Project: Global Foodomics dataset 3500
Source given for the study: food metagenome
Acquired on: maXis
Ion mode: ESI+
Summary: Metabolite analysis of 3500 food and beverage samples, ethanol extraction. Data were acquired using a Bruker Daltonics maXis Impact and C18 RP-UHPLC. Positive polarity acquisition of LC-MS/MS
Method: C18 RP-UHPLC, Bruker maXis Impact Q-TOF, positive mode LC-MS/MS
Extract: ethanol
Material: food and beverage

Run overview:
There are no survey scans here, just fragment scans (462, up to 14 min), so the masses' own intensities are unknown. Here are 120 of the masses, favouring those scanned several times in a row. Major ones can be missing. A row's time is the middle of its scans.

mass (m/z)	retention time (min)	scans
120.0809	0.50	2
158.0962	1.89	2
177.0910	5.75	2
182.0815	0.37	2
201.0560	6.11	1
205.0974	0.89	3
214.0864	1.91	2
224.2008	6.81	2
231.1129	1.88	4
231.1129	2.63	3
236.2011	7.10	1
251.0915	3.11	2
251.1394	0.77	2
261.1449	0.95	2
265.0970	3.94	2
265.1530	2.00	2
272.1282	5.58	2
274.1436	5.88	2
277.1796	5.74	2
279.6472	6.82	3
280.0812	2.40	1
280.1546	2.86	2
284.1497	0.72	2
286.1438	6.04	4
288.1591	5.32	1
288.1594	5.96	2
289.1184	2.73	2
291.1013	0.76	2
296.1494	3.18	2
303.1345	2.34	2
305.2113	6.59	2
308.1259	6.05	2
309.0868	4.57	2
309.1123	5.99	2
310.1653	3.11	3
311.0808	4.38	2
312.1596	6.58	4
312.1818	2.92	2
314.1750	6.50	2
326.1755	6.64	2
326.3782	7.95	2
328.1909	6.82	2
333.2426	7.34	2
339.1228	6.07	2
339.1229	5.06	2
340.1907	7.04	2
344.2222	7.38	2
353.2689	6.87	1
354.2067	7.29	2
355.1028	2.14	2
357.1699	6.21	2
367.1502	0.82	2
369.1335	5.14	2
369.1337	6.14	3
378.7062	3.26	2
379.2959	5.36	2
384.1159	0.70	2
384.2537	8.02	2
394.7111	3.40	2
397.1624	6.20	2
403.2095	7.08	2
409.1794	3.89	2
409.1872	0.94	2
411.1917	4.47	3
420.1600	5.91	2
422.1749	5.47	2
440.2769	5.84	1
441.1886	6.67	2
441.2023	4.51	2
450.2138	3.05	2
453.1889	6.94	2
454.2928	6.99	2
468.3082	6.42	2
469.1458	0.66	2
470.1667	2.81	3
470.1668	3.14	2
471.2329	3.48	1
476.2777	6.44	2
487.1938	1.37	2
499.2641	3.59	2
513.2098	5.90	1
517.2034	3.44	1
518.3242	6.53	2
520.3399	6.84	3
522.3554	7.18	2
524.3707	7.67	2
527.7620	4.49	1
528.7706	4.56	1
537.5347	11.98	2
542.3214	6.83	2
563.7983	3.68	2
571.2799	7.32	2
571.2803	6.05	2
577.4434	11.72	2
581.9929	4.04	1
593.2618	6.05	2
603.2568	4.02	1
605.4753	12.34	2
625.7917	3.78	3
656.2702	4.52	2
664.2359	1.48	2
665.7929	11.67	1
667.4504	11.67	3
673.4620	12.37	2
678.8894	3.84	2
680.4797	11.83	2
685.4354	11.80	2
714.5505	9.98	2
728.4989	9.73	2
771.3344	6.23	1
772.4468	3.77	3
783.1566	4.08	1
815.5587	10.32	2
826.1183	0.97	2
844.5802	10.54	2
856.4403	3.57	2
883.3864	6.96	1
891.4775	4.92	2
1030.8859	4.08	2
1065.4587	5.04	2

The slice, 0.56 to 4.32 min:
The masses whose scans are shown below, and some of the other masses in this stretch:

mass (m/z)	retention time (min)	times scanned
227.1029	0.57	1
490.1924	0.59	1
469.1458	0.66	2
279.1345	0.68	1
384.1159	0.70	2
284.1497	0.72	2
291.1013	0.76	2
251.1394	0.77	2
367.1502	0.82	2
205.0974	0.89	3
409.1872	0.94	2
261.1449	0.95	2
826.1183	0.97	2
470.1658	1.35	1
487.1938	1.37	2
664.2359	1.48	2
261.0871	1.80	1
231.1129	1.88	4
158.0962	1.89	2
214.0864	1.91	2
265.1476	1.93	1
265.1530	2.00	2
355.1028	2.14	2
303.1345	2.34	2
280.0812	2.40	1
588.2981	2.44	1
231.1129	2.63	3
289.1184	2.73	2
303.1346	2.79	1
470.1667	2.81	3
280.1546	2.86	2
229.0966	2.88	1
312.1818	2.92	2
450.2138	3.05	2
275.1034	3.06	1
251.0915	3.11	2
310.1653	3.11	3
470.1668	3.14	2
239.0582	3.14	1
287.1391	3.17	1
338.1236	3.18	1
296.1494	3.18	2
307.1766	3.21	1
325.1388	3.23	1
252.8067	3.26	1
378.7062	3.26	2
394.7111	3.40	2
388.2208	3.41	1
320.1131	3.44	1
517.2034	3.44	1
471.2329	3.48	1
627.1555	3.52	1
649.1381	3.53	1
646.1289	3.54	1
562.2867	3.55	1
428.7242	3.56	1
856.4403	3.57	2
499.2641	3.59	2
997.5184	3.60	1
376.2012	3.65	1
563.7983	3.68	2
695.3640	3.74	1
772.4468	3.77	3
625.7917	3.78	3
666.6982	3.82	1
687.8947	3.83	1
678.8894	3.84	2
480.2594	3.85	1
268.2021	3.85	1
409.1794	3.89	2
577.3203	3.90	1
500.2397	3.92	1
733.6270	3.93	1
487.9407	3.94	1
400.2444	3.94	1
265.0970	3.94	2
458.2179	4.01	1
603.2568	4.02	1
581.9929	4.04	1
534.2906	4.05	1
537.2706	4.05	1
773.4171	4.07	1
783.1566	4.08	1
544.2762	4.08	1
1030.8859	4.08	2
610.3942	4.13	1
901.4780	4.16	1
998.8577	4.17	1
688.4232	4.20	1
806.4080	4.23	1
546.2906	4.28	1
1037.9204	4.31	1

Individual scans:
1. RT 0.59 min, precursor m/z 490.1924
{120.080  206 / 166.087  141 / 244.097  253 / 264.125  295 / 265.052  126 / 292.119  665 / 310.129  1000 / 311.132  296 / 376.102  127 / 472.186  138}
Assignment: Likely formula C21H31NO12 ([M+H]+, ion C21H32NO12+).
Candidates for C21H31NO12 [M+H]+, with the chance of each: 0.24 O=C(O)C(Cc1ccccc1)NCC1(O)OCC(O)C(OC2OC(CO)C(O)C(O)C2O)C1O; 0.06 O=C(O)C(Cc1ccccc1)NCC1(O)OC(CO)C(OC2OC(CO)C(O)C(O)C2O)C1O (in silico); 0.70 other
Annotated peaks: 120.080 C8H10N+; 166.087 C9H12NO2+; 244.097 C14H14NO3+; 292.119 C15H18NO5+; 310.129 C15H20NO6+; 376.102 C18H18NO8+

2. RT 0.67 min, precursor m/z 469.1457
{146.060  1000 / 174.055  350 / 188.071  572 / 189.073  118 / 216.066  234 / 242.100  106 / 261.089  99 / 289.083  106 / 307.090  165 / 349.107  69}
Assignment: Likely formula C20H24N2O11 ([M+H]+, ion C20H25N2O11+).
Candidates for C20H24N2O11 [M+H]+, with the chance of each: 0.18 O=C(O)CC(NC(=O)CC1C(=O)N(C2OC(CO)C(O)C(O)C2O)c2ccccc21)C(=O)O; 0.82 other
Annotated peaks: 146.060 C9H8NO+; 174.055 C10H8NO2+; 188.071 C11H10NO2+; 216.066 C12H10NO3+; 289.083 C14H13N2O5+; 307.090 C11H17NO9+•

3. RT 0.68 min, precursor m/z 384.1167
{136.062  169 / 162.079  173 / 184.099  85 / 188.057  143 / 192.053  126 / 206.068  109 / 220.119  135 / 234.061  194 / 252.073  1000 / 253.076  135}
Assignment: C14H17N5O8, seen as [M+H]+. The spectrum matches S-N6-succinyladenosine, O=C(O)CC(Nc1ncnc2c1ncn2C1OC(CO)C(O)C1O)C(=O)O (MSI level 2).
Annotated peaks: 136.062 C5H6N5+ protonated adenine; 162.079 C9H10N2O+•; 188.057 C8H6N5O+; 192.053 C9H8N2O3+•; 206.068 C10H10N2O3+•; 234.061 C8H12NO7+; 252.073 C9H10N5O4+ (*n1cnc2c(NC(CC(=O)O)C(=O)O)ncnc21)

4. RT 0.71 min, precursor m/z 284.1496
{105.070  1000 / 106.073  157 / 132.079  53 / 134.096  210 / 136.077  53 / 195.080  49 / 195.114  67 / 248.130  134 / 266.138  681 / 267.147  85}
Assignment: Likely formula C14H21NO5 ([M+H]+, ion C14H22NO5+).
Candidates for C14H21NO5 [M+H]+, with the chance of each: 0.14 3,4,5,6-tetrahydroxy-2-(2-phenylethylamino)hexanal, O=CC(NCCc1ccccc1)C(O)C(O)C(O)CO; 0.05 OCC1OC(O)(CNCCc2ccccc2)C(O)C1O (in silico); 0.05 OC1COC(O)(CNCCc2ccccc2)C(O)C1O (in silico); 0.03 OCC1(O)OC(CNCCc2ccccc2)C(O)C1O; 0.73 other
Annotated peaks: 105.070 C8H9+; 134.096 C9H12N+; 136.077 C8H10NO+; 195.080 C14H11O+; 266.138 C14H20NO4+

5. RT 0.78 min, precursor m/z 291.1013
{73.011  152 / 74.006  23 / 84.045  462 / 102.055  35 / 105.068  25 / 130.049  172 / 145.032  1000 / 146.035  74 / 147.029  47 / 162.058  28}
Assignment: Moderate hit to Glutamyl-S-allylcysteine, C=CCSCC(NC(=O)CCC(N)C(=O)O)C(=O)O; C11H18N2O5S as [M+H]+. The formula is firmer than the structure.
Annotated peaks: 73.011 C3H5S+; 74.006 C2H4NS+; 84.045 C4H6NO+; 130.049 C5H8NO3+; 145.032 C6H9O2S+; 162.058 C6H12NO2S+

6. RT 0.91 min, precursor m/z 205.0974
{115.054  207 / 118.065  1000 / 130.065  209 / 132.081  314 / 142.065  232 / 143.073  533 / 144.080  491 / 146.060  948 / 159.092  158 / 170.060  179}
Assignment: Tryptophan, C11H12N2O2, [M+H]+, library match (level 2). SMILES [nH]1cc(CC(N)C(=O)O)c2ccccc12. Belongs to Organoheterocyclic compounds > Indoles and derivatives.
Annotated peaks: 115.054 C9H7+; 118.065 C8H8N+ (*c1c[nH]c2ccccc12); 130.065 C9H8N+ indolylmethyl (quinolinium); 132.081 C9H10N+ (*Cc1c[nH]c2ccccc12); 142.065 C10H8N+; 143.073 C10H9N+•; 144.080 C10H10N+; 146.060 C9H8NO+; 159.092 C10H11N2+ tryptophan immonium; 170.060 C11H8NO+

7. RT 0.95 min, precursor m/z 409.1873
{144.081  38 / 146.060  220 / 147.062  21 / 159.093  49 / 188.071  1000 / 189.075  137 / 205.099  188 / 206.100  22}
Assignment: Elutes with scan 6, and together they fit one molecule, C11H12N2O2, as [M+H]+ there and [2M+H]+ here. The ion is then C22H25N4O4+.
Annotated peaks: 146.060 C9H8NO+; 188.071 C11H10NO2+

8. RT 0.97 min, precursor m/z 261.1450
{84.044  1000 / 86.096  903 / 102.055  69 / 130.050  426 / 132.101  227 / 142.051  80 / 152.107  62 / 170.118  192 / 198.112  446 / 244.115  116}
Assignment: C11H20N2O5, seen as [M+H]+. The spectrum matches gamma-Glutamylleucine, CC(C)CC(NC(=O)CCC(N)C(=O)O)C(=O)O (MSI level 2). Isomers are not excluded. Compound class: Carboxylic acids and derivatives.
Annotated peaks: 84.044 C4H6NO+; 86.096 C5H12N+; 130.050 C5H8NO3+; 152.107 C9H14NO+; 170.118 C9H16NO2+; 198.112 C10H16NO3+

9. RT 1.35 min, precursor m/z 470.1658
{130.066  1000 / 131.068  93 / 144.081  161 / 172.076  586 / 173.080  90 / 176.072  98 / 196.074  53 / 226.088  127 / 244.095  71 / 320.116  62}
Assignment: Likely formula C21H27NO11 ([M+H]+, ion C21H28NO11+).
Candidates for C21H27NO11 [M+H]+, with the chance of each: 0.09 O=C(Cc1cn(C2OC(CO)C(O)C2O)c2ccccc12)OCC1OC(O)C(O)C(O)C1O (in silico); 0.04 O=C(O)Cc1cn(C2OCC(O)C(O)C2OC2OC(CO)C(O)C(O)C2O)c2ccccc12; 0.03 O=C(Cc1cn(C2OC(CO)C(O)C2O)c2ccccc12)OC1OC(CO)C(O)C(O)C1O (in silico); 0.84 other
Annotated peaks: 130.066 C9H8N+; 144.081 C10H10N+; 172.076 C11H10NO+

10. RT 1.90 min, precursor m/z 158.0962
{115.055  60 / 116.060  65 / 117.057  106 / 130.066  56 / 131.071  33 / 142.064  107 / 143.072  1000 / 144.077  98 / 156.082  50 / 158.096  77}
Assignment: Ion formula C11H12N+; adduct and structure open. May be an in-source fragment.
Annotated peaks: 117.057 C8H7N+•; 130.066 C9H8N+; 143.072 C10H9N+•; 158.096 precursor

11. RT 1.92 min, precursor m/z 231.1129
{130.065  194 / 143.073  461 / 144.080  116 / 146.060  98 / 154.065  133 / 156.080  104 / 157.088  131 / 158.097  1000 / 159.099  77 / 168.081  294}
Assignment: Level 2: Tetrahydroharman-3-carboxylic acid | C13H14N2O2 | [M+H]+ | CC1NC(C(=O)O)Cc2c1[nH]c1ccccc21.
Annotated peaks: 130.065 C9H8N+ indolylmethyl (quinolinium); 143.073 C10H9N+•; 146.060 C9H8NO+; 154.065 C11H8N+; 156.080 C11H10N+; 157.088 C11H11N+•; 158.097 C11H12N+; 168.081 C12H10N+

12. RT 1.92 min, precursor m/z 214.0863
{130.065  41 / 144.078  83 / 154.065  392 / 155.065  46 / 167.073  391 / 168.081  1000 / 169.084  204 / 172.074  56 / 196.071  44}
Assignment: Elutes with scan 11, and the two masses fit one molecule, C13H14N2O2, as [M+H]+ there and [M+H-NH3]+ here. That would make the ion C13H12NO2+.
Candidates for C13H11NO2 [M+H]+, with the chance of each: 0.05 5-(1H-indol-3-yl)penta-2,4-dienoic acid, O=C(O)C=CC=Cc1c[nH]c2ccccc12; 0.05 2-(3H-pyrrolo[1,2-a]indol-3-yl)acetic acid, O=C(O)CC1C=Cn2c1cc1ccccc12; 0.90 other
Annotated peaks: 130.065 C9H8N+; 154.065 C11H8N+; 167.073 C12H9N+•; 168.081 C12H10N+

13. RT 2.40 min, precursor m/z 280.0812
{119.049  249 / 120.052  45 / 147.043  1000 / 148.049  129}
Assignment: Ion formula C13H14NO6+; adduct and structure open. Class: Carboxylic acids and derivatives.
Annotated peaks: 119.049 C8H7O+; 147.043 C9H7O2+

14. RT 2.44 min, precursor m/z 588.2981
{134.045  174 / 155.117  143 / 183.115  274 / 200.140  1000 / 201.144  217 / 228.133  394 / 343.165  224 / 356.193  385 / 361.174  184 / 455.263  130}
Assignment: Likely formula C24H41N7O10 ([M+H]+, ion C24H42N7O10+).
Annotated peaks: 200.140 C9H18N3O2+; 228.133 C10H18N3O3+

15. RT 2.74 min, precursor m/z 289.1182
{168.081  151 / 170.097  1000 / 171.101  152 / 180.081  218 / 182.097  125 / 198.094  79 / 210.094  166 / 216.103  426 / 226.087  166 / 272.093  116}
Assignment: Likely formula C15H16N2O4 ([M+H]+, ion C15H17N2O4+).
Candidates for C15H16N2O4 [M+H]+, with the chance of each: 0.49 O=C(O)CCC1NC(C(=O)O)Cc2c1[nH]c1ccccc21; 0.09 O=C(O)CCC1(C(=O)O)NCCc2c1[nH]c1ccccc21; 0.42 other
Annotated peaks: 168.081 C12H10N+; 170.097 C12H12N+; 180.081 C13H10N+; 182.097 C13H12N+; 216.103 C13H14NO2+; 226.087 C14H12NO2+

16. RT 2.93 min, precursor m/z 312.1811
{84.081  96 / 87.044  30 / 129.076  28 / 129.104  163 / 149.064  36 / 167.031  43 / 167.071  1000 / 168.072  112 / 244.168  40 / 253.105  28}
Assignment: Likely formula C16H26NO5 ([M]+, ion C16H26NO5+).
Annotated peaks: 84.081 C5H10N+; 167.071 C9H11O3+

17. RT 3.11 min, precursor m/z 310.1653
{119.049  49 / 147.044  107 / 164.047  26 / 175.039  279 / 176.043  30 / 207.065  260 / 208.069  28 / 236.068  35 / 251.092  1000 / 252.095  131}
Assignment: Putatively Sinapine (C16H24NO5, [M]+): COc1cc(C=CC(=O)OCC[N+](C)(C)C)cc(OC)c1O. Compound class: Phenylpropanoids and polyketides / Cinnamic acids and derivatives.
Annotated peaks: 119.049 C8H7O+; 147.044 C9H7O2+ coumaroyl acylium; 207.065 C11H11O4+ (*C(=O)C=Cc1cc(OC)c(O)c(OC)c1); 251.092 C13H15O5+ (*CCOC(=O)C=Cc1cc(OC)c(O)c(OC)c1)

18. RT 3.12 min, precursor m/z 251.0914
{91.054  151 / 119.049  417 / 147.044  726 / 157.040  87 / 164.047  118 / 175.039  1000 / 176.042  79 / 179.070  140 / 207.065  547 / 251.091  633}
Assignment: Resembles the [M+H]+ spectrum of Sinapic acid (COc1cc(C=CC(=O)O)cc(OC)c1O, m/z 225.0757); the precursor differs by +C2H2. (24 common, 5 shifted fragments) Formula C13H14O5, [M+H]+. Likely change: C2H2 more (two carbons and a double bond). The link is tentative.
Annotated peaks: 119.049 C8H7O+; 147.044 C9H7O2+; 164.047 C9H8O3+•; 175.039 C10H7O3+; 179.070 C10H11O3+; 207.065 C11H11O4+; 251.091 precursor

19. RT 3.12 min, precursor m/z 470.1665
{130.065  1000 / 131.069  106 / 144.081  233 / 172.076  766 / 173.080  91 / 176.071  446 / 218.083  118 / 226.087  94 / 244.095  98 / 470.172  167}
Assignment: Likely formula C21H27NO11 ([M+H]+, ion C21H28NO11+).
Candidates for C21H27NO11 [M+H]+, with the chance of each: 0.09 O=C(Cc1cn(C2OC(CO)C(O)C2O)c2ccccc12)OCC1OC(O)C(O)C(O)C1O (in silico); 0.04 O=C(O)Cc1cn(C2OCC(O)C(O)C2OC2OC(CO)C(O)C(O)C2O)c2ccccc12; 0.03 O=C(Cc1cn(C2OC(CO)C(O)C2O)c2ccccc12)OC1OC(CO)C(O)C(O)C1O (in silico); 0.84 other
Annotated peaks: 130.065 C9H8N+; 144.081 C10H10N+; 172.076 C11H10NO+; 176.071 C10H10NO2+; 226.087 C14H12NO2+

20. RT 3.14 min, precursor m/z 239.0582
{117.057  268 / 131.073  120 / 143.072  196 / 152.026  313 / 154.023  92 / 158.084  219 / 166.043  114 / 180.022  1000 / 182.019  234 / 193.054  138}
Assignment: Likely formula C11H11ClN2O2 ([M+H]+, ion C11H12ClN2O2+).
Candidates for C11H11ClN2O2 [M+H]+, with the chance of each: 0.21 NC(Cc1c[nH]c2cc(Cl)ccc12)C(=O)O; 0.17 NC(Cc1c[nH]c2c(Cl)cccc12)C(=O)O; 0.10 2-amino-3-(4-chloro-1H-indol-3-yl)propanoic acid, NC(Cc1c[nH]c2cccc(Cl)c12)C(=O)O; 0.05 5-chloro-dl-tryptophan, NC(Cc1c[nH]c2ccc(Cl)cc12)C(=O)O; 0.47 other
Annotated peaks: 117.057 C8H7N+•; 131.073 C9H9N+•; 143.072 C10H9N+•; 152.026 C8H7ClN+; 158.084 C10H10N2+•; 180.022 C9H7ClNO+

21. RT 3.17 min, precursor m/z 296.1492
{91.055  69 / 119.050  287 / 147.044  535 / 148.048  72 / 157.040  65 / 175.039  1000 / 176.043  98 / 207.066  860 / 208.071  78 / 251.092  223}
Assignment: Ion formula C15H22NO5+; adduct and structure open.

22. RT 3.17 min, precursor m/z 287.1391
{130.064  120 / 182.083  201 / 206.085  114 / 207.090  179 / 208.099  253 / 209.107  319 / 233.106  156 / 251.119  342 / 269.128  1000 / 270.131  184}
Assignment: Likely formula C16H18N2O3 ([M+H]+, ion C16H19N2O3+). Class: Harmala alkaloids.
Candidates for C16H18N2O3 [M+H]+, with the chance of each: 0.07 5-(9H-pyrido[3,4-b]indol-1-yl)pentane-1,2,5-triol, OCC(O)CCC(O)c1nccc2c1[nH]c1ccccc12 (in silico); 0.05 CC(C(O)CO)C(O)c1nccc2c1[nH]c1ccccc12 (in silico); 0.03 OCC(O)C(O)CCc1nccc2c1[nH]c1ccccc12 (in silico); 0.85 other
Annotated peaks: 130.064 C9H8N+; 208.099 C14H12N2+•; 209.107 C14H13N2+; 233.106 C16H13N2+; 269.128 C16H17N2O2+

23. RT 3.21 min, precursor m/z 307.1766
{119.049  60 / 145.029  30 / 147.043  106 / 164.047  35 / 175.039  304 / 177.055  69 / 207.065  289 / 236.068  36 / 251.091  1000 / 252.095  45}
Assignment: Ion formula C15H23N4O3+; adduct and structure open. This scan alone may not settle the call. Much of the strong signal is not assigned to this ion.

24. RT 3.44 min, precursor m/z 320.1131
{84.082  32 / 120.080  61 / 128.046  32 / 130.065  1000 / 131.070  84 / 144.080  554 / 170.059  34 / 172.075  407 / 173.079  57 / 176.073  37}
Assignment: Ion formula C16H18NO6+; adduct and structure open.
Annotated peaks: 120.080 C8H10N+; 130.065 C9H8N+; 172.075 C11H10NO+

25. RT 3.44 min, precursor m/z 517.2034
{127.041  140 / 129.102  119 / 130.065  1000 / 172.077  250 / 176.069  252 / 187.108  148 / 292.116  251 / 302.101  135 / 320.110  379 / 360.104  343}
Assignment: Likely formula C22H29NO12 ([M+NH4]+, ion C22H33N2O12+).
Annotated peaks: 127.041 C9H5N+•; 129.102 C6H13N2O+; 130.065 C9H8N+; 187.108 C8H15N2O3+; 302.101 C13H18O8+•; 320.110 C13H20O9+•; 360.104 C15H20O10+•

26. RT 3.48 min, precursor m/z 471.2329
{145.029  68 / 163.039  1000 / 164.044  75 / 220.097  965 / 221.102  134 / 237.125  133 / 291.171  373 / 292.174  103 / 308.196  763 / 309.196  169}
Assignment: Likely Di-caffeoyl-spermidine, O=C(C=Cc1ccc(O)c(O)c1)NCCCCNCCCNC(=O)C=Cc1ccc(O)c(O)c1 or a close isomer (C25H31N3O6, [M+H]+). What was isolated is the M+1 isotope of that ion.

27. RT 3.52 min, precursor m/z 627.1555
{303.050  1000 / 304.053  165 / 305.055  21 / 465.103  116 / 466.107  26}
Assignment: Ion formula C27H31O17+; adduct and structure open. Class: Flavonoids.
Candidates, with the chance of each: 0.18 Delphinidin 3,5-diglucoside, OCC1OC(Oc2cc3c(OC4OC(CO)C(O)C(O)C4O)cc(O)cc3[o+]c2-c2cc(O)c(O)c(O)c2)C(O)C(O)C1O as [M]+; 0.08 q-Gal-glu, O=c1c(OC2OC(CO)C(O)C(O)C2O)c(-c2ccc(O)c(O)c2)oc2cc(OC3OC(CO)C(O)C(O)C3O)cc(O)c12 as [M+H]+; 0.74 other
Annotated peaks: 303.050 C15H11O7+; 465.103 C21H21O12+

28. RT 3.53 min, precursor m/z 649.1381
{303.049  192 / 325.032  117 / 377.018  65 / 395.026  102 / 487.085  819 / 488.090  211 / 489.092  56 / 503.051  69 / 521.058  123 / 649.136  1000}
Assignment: [M+Na]+ of C27H30O17; a weak lead is q-Gal-glu, O=c1c(OC2OC(CO)C(O)C(O)C2O)c(-c2ccc(O)c(O)c2)oc2cc(OC3OC(CO)C(O)C(O)C3O)cc(O)c12 or something close to it. Class: Flavonoids.
Candidates for C27H30O17 [M+Na]+, with the chance of each: 0.10 q-Gal-glu, O=c1c(OC2OC(CO)C(O)C(O)C2O)c(-c2ccc(O)c(O)c2)oc2cc(OC3OC(CO)C(O)C(O)C3O)cc(O)c12; 0.90 other
Annotated peaks: 303.049 C15H11O7+; 325.032 C15H10NaO7+; 487.085 C21H20NaO12+; 521.058 C22H17O15+; 649.136 precursor

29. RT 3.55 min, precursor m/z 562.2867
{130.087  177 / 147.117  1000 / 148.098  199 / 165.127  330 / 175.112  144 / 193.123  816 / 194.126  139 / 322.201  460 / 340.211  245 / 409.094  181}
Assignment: Tentative composition C26H44NO12+.
Annotated peaks: 130.087 C6H12NO2+; 147.117 C11H15+; 148.098 C6H14NO3+; 165.127 C11H17O+; 175.112 C12H15O+; 193.123 C12H17O2+; 322.201 C18H28NO4+; 340.211 C18H30NO5+

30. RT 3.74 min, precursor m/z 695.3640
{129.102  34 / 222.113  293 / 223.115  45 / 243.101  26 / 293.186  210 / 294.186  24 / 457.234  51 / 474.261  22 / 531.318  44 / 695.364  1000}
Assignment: Likely formula C37H50N4O9 ([M+H]+, ion C37H51N4O9+).
Candidates for C37H50N4O9 [M+H]+, with the chance of each: 0.19 NCCCN(CCCCN(CCCNC(=O)CCc1ccc(O)c(O)c1)C(=O)CCc1ccc(O)c(O)c1)C(=O)CCc1ccc(O)c(O)c1; 0.19 O=C(CCc1ccc(O)c(O)c1)NCCCNCCCCN(CCCNC(=O)CCc1ccc(O)c(O)c1)C(=O)CCc1ccc(O)c(O)c1 (in silico); 0.62 other
Annotated peaks: 129.102 C6H13N2O+; 222.113 C12H16NO3+; 243.101 C15H15O3+; 293.186 C16H25N2O3+; 294.186 C20H24NO+; 457.234 C25H33N2O6+; 531.318 C28H43N4O6+; 695.364 precursor

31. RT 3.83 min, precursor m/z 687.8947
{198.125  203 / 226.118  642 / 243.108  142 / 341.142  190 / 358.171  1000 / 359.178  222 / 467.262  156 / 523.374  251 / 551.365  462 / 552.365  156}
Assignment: Formula: undetermined. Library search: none.

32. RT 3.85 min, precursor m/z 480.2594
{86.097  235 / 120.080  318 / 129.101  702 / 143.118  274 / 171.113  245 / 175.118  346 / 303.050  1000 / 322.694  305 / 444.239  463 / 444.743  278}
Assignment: Ion formula C25H38NO8+; adduct and structure open. This scan alone may not settle the call. Much of the strong signal is not assigned to this ion.

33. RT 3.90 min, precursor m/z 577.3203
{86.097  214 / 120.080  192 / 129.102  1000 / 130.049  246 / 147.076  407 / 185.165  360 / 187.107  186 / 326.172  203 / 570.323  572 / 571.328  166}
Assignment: By mass alone: 147.076 C5H11N2O3+, 129.102 C6H13N2O+, 86.097 C5H12N+. Formula: undetermined. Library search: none.

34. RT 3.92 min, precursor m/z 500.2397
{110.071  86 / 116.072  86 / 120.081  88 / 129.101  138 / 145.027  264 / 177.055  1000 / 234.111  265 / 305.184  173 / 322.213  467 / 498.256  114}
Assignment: Likely formula C26H33N3O7 ([M+H]+, ion C26H34N3O7+).
Annotated peaks: 110.071 C5H8N3+; 116.072 C5H10NO2+; 120.081 C8H10N+; 129.101 C6H13N2O+; 145.027 C9H5O2+; 177.055 C10H9O3+; 234.111 C13H16NO3+; 322.213 C17H28N3O3+

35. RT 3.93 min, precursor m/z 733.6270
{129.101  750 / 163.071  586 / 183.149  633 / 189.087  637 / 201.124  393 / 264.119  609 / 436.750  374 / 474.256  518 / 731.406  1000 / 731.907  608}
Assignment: Formula: undetermined. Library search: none.

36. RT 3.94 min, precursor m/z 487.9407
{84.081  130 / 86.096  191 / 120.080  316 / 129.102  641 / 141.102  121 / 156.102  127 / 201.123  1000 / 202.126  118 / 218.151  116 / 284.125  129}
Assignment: By mass alone: 156.102 C8H14NO2+, 129.102 C6H13N2O+, 120.080 C8H10N+, 86.096 C5H12N+, 84.081 C5H10N+. Formula: undetermined. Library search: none.

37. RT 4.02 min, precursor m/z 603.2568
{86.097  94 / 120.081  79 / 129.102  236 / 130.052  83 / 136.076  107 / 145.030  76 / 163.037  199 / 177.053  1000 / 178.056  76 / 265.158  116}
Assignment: Ion formula C30H39N2O11+; adduct and structure open. This scan alone may not settle the call.

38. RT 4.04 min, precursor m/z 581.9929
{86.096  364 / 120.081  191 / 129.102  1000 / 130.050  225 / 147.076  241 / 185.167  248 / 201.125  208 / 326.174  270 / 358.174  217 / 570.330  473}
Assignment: By mass alone: 147.076 C5H11N2O3+, 130.050 C5H8NO3+, 129.102 C6H13N2O+, 120.081 C8H10N+, 86.096 C5H12N+. Formula: undetermined. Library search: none.

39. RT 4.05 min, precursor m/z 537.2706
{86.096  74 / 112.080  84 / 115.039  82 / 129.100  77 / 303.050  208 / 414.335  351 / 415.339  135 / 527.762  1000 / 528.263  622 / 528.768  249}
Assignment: By mass alone: 115.039 C5H7O3+, 86.096 C5H12N+. Formula: undetermined. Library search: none.

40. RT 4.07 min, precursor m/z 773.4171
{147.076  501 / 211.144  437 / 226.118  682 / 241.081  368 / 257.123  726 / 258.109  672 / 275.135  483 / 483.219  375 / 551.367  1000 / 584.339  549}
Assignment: By mass alone: 147.076 C5H11N2O3+. Formula: undetermined. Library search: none.

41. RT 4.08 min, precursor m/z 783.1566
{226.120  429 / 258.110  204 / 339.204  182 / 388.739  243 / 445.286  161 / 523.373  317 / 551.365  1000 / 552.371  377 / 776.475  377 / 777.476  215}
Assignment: Formula: undetermined. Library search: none.

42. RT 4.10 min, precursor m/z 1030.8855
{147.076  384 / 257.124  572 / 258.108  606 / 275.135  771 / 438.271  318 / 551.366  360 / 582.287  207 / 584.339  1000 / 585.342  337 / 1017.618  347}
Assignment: Formula: undetermined. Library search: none.

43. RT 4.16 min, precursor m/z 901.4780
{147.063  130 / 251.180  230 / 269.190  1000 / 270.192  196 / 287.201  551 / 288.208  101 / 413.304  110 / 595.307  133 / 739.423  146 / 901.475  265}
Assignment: Ion formula C45H73O18+; adduct and structure open. Class: Steroids and steroid derivatives.
Candidates, with the chance of each: 0.15 CC(CCC1(O)OC2CC3C4CC=C5CC(O)CC(OC6OC(CO)C(O)C(O)C6O)C5(C)C4CCC3(C)C2C1C)COC1OC(CO)C(O)C(O)C1OC1OC(C)C(O)C(O)C1O as [M+H-H2O]+; 0.09 CC(CCC1(O)OC2CC3C4CC=C5CC(O)CC(OC6OC(CO)C(O)C(O)C6OC6OC(C)C(O)C(O)C6O)C5(C)C4CCC3(C)C2C1C)COC1OC(CO)C(O)C(O)C1O as [M+H-H2O]+; 0.08 CC(CCC1(O)OC2CC3C4=CC=C5CC(OC6OC(CO)C(O)C(O)C6OC6OC(C)C(O)C(O)C6O)CCC5(C)C4CCC3(C)C2C1C)COC1OC(CO)C(O)C(O)C1O as [M+H]+; 0.04 CC1CCC2(OC1)OC1CC3C4CC=C5CC(OC6OC(CO)C(O)C(OC7OC(CO)C(O)C(O)C7O)C6OC6OC(C)C(O)C(O)C6O)CC(O)C5(C)C4CCC3(C)C1C2C as [M+H]+; 0.03 CC(CCC1(O)OC2CC3C4CC=C5CC(OC6OC(CO)C(O)C(O)C6OC6OC(C)C(O)C(O)C6O)CC(O)C5(C)C4CCC3(C)C2C1C)COC1OC(CO)C(O)C(O)C1O as [M+H-H2O]+ (in silico); 0.61 other
Annotated peaks: 251.180 C19H23+; 269.190 C19H25O+; 287.201 C19H27O2+; 288.208 C19H28O2+•; 413.304 C27H41O3+; 739.423 C39H63O13+; 901.475 precursor

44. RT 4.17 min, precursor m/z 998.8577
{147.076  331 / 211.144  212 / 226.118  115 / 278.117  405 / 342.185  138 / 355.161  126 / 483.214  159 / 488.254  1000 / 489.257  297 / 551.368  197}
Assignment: By mass alone: 147.076 C5H11N2O3+. Formula: undetermined. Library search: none.

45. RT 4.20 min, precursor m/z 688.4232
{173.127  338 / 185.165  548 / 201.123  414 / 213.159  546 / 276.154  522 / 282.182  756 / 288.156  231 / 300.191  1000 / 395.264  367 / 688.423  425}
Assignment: Formula: undetermined. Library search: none.

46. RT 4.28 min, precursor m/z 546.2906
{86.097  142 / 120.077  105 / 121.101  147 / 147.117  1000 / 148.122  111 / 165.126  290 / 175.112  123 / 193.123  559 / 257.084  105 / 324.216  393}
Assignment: Likely formula C26H43NO11 ([M+H]+, ion C26H44NO11+).
Annotated peaks: 86.097 C5H12N+; 121.101 C9H13+; 147.117 C11H15+; 175.112 C12H15O+; 193.123 C12H17O2+; 257.084 C18H11NO+•; 324.216 C18H30NO4+

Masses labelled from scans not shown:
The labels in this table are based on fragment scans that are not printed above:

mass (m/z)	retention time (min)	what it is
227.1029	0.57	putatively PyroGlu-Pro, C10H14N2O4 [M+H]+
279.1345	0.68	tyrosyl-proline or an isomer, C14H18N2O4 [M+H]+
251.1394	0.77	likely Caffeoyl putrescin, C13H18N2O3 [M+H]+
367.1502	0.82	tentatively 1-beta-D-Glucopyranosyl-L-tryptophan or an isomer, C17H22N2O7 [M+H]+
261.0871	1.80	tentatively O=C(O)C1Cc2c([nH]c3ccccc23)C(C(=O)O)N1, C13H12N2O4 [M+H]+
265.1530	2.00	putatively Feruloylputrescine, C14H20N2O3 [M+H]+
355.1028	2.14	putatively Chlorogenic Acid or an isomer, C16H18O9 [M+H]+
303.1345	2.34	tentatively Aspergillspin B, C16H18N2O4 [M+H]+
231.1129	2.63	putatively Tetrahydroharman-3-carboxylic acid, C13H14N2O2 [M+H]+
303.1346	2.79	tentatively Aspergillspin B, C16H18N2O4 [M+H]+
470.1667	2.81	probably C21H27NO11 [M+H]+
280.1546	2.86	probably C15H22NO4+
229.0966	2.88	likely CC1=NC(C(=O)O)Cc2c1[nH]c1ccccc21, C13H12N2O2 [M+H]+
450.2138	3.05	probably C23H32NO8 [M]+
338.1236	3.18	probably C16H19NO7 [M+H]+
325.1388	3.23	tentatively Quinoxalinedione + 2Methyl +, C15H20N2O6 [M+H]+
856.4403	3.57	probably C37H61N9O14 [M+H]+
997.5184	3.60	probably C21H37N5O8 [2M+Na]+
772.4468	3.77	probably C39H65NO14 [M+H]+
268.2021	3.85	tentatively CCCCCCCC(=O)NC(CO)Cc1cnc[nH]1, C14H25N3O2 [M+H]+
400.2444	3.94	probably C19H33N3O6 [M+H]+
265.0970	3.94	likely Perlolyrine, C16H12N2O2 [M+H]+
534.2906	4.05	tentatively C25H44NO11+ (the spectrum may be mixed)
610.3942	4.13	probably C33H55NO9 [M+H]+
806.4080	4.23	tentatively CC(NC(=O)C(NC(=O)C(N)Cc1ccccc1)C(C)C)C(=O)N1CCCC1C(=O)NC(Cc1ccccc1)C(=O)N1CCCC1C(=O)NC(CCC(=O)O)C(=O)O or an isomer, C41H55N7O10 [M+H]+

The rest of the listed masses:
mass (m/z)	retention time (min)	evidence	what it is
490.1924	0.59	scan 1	probably C21H31NO12 [M+H]+
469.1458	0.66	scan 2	probably C20H24N2O11 [M+H]+
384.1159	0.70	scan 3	putatively S-N6-succinyladenosine, C14H17N5O8 [M+H]+
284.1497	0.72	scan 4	probably C14H21NO5 [M+H]+
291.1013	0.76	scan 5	tentatively Glutamyl-S-allylcysteine or an isomer, C11H18N2O5S [M+H]+
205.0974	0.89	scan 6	putatively Tryptophan, C11H12N2O2 [M+H]+
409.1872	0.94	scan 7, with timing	probably [2M+H]+ of the molecule that gives 205.0974 (putatively Tryptophan)
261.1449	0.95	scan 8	putatively gamma-Glutamylleucine or an isomer, C11H20N2O5 [M+H]+
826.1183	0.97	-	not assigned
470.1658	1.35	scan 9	probably C21H27NO11 [M+H]+
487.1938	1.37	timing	probably [M+NH4]+ of the molecule that gives 470.1658 (C21H27NO11)
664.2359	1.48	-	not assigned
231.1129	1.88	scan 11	putatively Tetrahydroharman-3-carboxylic acid, C13H14N2O2 [M+H]+
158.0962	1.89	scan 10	C11H12N+
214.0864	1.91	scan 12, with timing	probably [M+H-NH3]+ of the molecule that gives 231.1129 (putatively Tetrahydroharman-3-carboxylic acid)
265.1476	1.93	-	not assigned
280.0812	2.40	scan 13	C13H14NO6+
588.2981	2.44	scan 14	probably C24H41N7O10 [M+H]+
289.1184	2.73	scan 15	probably C15H16N2O4 [M+H]+
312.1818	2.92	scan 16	probably C16H26NO5 [M]+
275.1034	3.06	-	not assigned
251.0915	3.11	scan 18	probably C13H14O5 [M+H]+
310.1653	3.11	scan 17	putatively Sinapine, C16H24NO5 [M]+
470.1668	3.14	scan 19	probably C21H27NO11 [M+H]+
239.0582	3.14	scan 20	probably C11H11ClN2O2 [M+H]+
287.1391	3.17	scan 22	probably C16H18N2O3 [M+H]+
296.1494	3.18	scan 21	probably C15H22NO5+
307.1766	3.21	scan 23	probably C15H23N4O3+ (the spectrum may be mixed)
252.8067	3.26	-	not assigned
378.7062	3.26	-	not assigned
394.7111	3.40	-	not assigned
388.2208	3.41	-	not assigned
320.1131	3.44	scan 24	C16H18NO6+
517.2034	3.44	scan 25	probably C22H29NO12 [M+NH4]+
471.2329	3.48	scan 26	perhaps an isotope peak of C25H32N3O6+
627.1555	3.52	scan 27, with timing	probably [M+H]+ of the molecule that gives 649.1381 (tentatively q-Gal-glu or an isomer)
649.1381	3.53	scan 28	tentatively q-Gal-glu or an isomer, C27H30O17 [M+Na]+
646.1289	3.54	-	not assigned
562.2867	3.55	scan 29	tentatively C26H44NO12+
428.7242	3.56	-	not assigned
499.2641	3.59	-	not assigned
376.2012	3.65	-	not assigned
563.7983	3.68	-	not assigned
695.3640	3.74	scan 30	probably C37H50N4O9 [M+H]+
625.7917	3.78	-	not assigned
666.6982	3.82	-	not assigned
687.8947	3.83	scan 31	not assigned
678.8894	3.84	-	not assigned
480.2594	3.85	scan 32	probably C25H38NO8+ (the spectrum may be mixed)
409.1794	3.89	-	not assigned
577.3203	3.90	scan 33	not assigned
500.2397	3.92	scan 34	probably C26H33N3O7 [M+H]+
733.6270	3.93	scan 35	not assigned
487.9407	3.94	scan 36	not assigned
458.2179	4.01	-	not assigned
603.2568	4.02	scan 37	probably C30H39N2O11+
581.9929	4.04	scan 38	not assigned
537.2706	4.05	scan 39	not assigned
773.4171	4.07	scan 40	not assigned
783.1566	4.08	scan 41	not assigned
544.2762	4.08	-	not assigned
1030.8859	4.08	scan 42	not assigned
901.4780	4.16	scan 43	C45H73O18+
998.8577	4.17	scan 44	not assigned
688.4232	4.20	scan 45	not assigned
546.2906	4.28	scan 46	probably C26H43NO11 [M+H]+
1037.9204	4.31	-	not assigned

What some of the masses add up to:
- At 0.89 min, 2 masses probably come from one molecule, putatively Tryptophan (C11H12N2O2): 205.0974 [M+H]+ and 409.1872 [2M+H]+.
- At 1.35 min, 2 masses probably come from one molecule, C21H27NO11: 470.1658 [M+H]+ and 487.1938 [M+NH4]+.
- At 1.88 min, 2 masses probably come from one molecule, putatively Tetrahydroharman-3-carboxylic acid (C13H14N2O2): 231.1129 [M+H]+ and 214.0864 [M+H-NH3]+.
- At 3.53 min, 2 masses probably come from one molecule, tentatively q-Gal-glu or an isomer (C27H30O17): 649.1381 [M+Na]+ and 627.1555 [M+H]+.